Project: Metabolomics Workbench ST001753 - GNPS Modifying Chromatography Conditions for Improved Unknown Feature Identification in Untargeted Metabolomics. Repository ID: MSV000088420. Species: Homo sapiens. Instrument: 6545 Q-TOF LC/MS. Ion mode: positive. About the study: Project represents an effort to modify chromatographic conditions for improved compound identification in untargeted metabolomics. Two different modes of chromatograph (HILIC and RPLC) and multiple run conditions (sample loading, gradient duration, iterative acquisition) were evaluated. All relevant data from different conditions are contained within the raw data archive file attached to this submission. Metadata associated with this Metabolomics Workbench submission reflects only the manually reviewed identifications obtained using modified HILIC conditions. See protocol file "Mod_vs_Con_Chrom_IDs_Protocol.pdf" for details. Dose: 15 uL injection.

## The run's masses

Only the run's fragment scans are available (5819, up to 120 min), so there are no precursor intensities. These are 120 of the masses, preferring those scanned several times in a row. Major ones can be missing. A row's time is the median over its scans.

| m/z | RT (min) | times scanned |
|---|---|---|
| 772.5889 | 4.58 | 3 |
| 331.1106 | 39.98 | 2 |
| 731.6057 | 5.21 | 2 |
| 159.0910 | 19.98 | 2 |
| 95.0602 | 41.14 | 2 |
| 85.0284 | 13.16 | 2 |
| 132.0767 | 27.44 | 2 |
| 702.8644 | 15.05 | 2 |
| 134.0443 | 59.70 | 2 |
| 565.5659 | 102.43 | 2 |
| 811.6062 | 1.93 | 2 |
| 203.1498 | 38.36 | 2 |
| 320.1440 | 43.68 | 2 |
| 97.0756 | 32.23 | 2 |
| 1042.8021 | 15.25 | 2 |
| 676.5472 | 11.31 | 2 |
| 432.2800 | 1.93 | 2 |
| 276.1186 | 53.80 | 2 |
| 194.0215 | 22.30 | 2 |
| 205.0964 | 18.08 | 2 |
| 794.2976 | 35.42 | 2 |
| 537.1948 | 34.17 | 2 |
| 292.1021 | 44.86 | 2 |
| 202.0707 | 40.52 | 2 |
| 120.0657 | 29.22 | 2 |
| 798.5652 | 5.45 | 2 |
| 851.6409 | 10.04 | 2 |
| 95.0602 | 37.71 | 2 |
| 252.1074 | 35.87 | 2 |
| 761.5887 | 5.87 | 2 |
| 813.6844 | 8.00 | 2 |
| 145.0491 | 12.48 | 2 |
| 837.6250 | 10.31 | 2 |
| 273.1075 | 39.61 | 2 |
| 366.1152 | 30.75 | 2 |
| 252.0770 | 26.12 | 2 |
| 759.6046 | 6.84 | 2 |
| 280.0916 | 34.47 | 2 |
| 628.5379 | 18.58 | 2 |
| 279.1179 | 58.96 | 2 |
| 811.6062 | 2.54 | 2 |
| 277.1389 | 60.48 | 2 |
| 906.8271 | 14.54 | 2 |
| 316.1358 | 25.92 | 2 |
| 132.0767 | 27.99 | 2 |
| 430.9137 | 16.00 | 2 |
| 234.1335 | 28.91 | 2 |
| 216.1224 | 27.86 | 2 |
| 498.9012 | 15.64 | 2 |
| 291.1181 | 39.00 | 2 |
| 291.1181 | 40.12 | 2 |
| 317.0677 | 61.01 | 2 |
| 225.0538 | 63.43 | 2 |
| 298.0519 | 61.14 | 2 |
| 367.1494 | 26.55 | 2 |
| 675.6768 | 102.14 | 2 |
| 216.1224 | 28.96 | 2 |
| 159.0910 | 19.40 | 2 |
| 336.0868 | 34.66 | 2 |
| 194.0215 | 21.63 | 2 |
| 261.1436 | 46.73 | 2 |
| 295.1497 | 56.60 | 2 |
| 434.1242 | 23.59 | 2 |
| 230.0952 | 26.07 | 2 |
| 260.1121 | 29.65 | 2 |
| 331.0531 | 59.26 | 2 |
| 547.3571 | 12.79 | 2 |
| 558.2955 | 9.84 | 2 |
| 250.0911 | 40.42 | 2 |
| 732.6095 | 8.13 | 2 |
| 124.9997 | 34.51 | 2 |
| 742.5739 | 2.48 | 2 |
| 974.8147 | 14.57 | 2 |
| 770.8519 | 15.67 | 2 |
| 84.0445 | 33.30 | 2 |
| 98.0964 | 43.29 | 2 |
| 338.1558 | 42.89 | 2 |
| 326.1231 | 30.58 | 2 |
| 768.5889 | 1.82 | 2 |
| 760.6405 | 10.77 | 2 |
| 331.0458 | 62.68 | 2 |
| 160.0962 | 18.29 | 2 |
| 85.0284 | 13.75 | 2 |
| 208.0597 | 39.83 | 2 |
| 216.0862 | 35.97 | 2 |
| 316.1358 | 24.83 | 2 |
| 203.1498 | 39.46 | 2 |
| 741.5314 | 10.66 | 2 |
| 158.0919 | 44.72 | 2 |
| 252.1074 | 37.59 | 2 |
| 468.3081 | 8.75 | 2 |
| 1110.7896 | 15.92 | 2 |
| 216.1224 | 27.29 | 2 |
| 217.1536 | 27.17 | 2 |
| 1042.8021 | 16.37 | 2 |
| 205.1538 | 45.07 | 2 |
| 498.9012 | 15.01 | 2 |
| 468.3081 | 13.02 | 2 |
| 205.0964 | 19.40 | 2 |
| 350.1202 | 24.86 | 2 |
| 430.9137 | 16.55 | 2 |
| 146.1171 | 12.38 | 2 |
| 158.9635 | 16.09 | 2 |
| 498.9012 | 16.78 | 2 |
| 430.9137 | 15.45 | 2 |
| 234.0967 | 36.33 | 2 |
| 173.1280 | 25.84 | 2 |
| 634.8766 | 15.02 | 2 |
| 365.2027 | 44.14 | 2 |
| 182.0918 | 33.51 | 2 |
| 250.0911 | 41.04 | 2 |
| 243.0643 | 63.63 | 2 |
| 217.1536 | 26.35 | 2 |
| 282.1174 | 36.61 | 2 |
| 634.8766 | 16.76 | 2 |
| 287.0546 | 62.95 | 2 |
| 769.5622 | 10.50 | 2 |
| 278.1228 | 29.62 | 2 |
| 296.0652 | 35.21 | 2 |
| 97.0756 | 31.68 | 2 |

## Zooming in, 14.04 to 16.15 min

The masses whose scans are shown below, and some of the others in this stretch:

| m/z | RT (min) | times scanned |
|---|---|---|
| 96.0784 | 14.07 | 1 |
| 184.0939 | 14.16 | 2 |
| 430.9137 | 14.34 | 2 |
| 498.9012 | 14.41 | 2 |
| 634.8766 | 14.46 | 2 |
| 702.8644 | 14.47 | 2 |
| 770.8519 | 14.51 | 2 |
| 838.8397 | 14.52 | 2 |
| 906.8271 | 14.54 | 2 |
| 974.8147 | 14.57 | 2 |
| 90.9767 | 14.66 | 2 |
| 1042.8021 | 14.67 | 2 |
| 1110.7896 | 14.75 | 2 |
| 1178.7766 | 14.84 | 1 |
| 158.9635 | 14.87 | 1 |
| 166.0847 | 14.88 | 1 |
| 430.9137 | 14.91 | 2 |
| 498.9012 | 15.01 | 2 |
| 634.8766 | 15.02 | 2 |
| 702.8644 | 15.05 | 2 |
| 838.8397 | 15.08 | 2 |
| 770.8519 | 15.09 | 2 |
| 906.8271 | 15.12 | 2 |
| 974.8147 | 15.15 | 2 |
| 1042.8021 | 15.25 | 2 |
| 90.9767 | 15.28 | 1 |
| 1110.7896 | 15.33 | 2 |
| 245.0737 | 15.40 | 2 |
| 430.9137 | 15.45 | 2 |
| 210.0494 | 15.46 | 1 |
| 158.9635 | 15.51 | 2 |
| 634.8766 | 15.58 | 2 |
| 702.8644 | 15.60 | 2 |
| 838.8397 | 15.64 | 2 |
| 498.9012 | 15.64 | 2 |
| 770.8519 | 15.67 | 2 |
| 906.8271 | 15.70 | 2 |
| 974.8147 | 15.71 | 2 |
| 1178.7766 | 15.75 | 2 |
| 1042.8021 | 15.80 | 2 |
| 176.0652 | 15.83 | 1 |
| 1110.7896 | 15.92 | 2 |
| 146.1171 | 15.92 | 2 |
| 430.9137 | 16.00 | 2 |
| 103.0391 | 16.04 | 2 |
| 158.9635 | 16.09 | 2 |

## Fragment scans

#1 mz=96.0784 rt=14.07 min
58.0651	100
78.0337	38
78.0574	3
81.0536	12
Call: Best ion formula, uncertain: C4H11NNa+. Confidence 0.54.
Chance of each structure for C4H11N [M+Na]+:
- Diethylamine, CCNCC, p=0.41
- none of these, p=0.59
Peak formulas, by exact mass:
- 58.0651 = C3H8N+ (loss of CH3Na)

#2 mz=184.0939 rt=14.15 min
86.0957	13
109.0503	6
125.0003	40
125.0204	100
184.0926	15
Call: Best ion formula, uncertain: C7H15NNaO3+. This scan alone may not settle the call. Confidence 0.89.
Peak formulas, by exact mass:
- 86.0957 = C5H12N+ (loss of C2H3NaO3)
- 125.0204 = C4H6NaO3+ (loss of C3H9N)
- 184.0926 = C7H15NNaO3+ (precursor)

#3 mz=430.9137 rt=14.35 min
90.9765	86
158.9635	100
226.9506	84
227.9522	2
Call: Likely salt cluster ion. Confidence 0.84.

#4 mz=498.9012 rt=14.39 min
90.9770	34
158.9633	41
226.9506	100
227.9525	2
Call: Likely salt cluster ion. Confidence 0.96.

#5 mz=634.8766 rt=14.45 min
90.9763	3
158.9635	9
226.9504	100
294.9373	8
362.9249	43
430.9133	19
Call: Likely salt cluster ion. Confidence 0.80.

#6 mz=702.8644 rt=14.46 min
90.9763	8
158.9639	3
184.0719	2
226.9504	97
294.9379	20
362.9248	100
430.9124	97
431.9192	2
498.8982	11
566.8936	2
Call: Likely salt cluster ion. Confidence 0.89.

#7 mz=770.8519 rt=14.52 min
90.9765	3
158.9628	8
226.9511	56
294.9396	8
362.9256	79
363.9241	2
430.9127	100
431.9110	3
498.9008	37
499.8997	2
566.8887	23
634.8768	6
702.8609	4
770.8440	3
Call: Likely salt cluster ion. Confidence 0.90.

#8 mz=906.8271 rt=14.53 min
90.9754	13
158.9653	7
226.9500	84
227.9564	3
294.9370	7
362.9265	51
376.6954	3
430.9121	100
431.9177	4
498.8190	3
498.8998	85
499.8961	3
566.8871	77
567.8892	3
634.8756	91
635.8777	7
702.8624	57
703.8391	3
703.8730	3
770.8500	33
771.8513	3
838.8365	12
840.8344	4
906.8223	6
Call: Likely salt cluster ion. Confidence 0.90.

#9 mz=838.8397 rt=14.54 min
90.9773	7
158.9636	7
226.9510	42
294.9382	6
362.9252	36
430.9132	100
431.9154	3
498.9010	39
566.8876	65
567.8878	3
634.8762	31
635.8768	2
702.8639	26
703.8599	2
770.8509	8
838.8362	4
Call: Likely salt cluster ion. Confidence 0.92.

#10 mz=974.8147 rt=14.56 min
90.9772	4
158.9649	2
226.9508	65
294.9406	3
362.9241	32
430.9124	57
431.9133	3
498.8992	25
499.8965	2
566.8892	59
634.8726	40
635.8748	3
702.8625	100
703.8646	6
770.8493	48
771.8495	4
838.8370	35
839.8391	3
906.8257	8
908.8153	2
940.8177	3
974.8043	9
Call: Likely salt cluster ion. Confidence 0.73.

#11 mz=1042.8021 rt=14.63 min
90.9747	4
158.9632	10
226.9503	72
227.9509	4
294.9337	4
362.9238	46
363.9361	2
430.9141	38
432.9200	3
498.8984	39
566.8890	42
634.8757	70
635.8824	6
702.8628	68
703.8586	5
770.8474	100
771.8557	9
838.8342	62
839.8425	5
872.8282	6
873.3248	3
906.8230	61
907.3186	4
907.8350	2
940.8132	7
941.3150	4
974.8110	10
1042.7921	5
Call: Likely salt cluster ion. Confidence 0.73.

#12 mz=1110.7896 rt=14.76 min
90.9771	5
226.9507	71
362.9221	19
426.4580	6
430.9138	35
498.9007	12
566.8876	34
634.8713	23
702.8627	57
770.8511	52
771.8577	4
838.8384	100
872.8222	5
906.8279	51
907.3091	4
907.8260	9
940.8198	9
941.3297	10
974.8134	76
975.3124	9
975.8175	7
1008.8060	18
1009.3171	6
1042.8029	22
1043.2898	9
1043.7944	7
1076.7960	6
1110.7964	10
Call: Likely salt cluster ion. Confidence 0.61.

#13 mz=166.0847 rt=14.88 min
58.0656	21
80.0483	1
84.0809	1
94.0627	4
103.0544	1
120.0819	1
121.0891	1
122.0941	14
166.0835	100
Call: Mass differences fit CO2 to 122.0941. Low-mass fragments fit 103.0544 C8H7+, 58.0656 C3H8N+. No confident formula. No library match.

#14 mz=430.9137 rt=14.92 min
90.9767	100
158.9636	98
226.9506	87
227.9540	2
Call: Likely salt cluster ion. Confidence 0.84.

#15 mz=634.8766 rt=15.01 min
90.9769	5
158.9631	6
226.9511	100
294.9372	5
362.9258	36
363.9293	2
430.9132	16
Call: Likely salt cluster ion. Confidence 0.80.

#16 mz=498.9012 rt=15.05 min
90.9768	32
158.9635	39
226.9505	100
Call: Likely salt cluster ion. Confidence 0.80.

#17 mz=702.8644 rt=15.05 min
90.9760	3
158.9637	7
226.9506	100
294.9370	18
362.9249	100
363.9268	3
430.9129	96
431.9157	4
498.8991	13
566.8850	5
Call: Likely salt cluster ion. Confidence 0.91.

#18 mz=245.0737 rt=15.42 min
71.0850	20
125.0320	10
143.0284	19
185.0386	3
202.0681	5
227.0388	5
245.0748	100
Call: C7H14N2NaO6+; most likely C7H14N2O6 as [M+Na]+. No structure assigned. Confidence 0.72.
Chance of each structure for C7H14N2O6 [M+Na]+:
- Antibiotic SF 1933, NC(=O)NC(C=O)C(O)C(O)C(O)CO, p=0.10
- [(2S,3R,4R,5R)-2,3,4,5,6-pentahydroxyhexylidene]urea, NC(=O)N=CC(O)C(O)C(O)C(O)CO, p=0.05
- none of these, p=0.85
Peak formulas, by exact mass:
- 71.0850 = C5H11+
- 125.0320 = C3H6N2NaO2+
- 202.0681 = C6H13NNaO5+ (loss of HNCO)
- 245.0748 = C7H14N2NaO6+ (precursor)

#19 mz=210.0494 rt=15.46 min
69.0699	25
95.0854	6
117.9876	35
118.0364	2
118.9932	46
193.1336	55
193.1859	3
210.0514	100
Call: No confident formula. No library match.

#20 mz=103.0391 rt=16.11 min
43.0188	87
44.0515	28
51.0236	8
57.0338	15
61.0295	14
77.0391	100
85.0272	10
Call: Ion formula C4H7O3+; adduct and structure open. Some main peaks are unassigned, so the spectrum may be mixed.

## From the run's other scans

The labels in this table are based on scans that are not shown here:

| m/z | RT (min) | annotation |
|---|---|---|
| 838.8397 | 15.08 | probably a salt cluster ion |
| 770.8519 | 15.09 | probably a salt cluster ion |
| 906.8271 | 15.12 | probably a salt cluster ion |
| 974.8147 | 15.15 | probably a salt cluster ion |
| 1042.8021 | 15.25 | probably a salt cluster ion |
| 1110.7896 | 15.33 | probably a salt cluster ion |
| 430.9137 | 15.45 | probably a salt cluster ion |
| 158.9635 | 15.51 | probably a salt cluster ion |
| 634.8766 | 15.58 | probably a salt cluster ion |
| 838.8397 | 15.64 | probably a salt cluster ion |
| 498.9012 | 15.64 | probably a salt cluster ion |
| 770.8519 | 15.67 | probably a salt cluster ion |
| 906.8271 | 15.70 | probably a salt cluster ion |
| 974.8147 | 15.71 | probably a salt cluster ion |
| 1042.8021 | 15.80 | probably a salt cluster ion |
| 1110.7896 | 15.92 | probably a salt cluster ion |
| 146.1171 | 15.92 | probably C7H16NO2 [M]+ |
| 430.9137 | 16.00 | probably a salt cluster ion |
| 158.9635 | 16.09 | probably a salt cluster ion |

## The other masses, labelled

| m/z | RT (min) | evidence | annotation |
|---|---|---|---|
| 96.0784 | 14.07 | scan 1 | tentatively C4H11NNa+ |
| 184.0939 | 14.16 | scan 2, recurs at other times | tentatively C7H15NNaO3+ (perhaps background, or a peak's tail) |
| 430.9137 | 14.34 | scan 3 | probably a salt cluster ion |
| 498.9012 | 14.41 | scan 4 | probably a salt cluster ion |
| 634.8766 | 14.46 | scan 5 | probably a salt cluster ion |
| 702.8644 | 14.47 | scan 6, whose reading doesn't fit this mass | no label |
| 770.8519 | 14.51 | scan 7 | probably a salt cluster ion |
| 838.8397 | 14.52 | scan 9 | probably a salt cluster ion |
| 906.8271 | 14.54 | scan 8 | probably a salt cluster ion |
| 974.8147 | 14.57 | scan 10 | probably a salt cluster ion |
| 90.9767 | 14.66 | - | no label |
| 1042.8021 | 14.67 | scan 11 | probably a salt cluster ion |
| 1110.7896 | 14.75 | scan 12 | probably a salt cluster ion |
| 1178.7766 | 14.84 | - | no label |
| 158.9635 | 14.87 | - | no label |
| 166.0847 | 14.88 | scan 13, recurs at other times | no label (perhaps background, or a peak's tail) |
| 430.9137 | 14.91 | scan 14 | probably a salt cluster ion |
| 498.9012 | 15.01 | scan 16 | probably a salt cluster ion |
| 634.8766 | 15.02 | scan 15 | probably a salt cluster ion |
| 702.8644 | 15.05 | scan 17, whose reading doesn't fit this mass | no label |
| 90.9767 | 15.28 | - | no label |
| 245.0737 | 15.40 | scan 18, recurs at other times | probably C7H14N2O6 [M+Na]+ (perhaps background, or a peak's tail) |
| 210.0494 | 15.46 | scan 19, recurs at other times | no label (perhaps background, or a peak's tail) |
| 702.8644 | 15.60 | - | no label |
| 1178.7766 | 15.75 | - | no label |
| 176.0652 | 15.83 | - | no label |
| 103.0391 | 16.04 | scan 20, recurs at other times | probably C4H7O3+ (the spectrum may be mixed) (perhaps background, or a peak's tail) |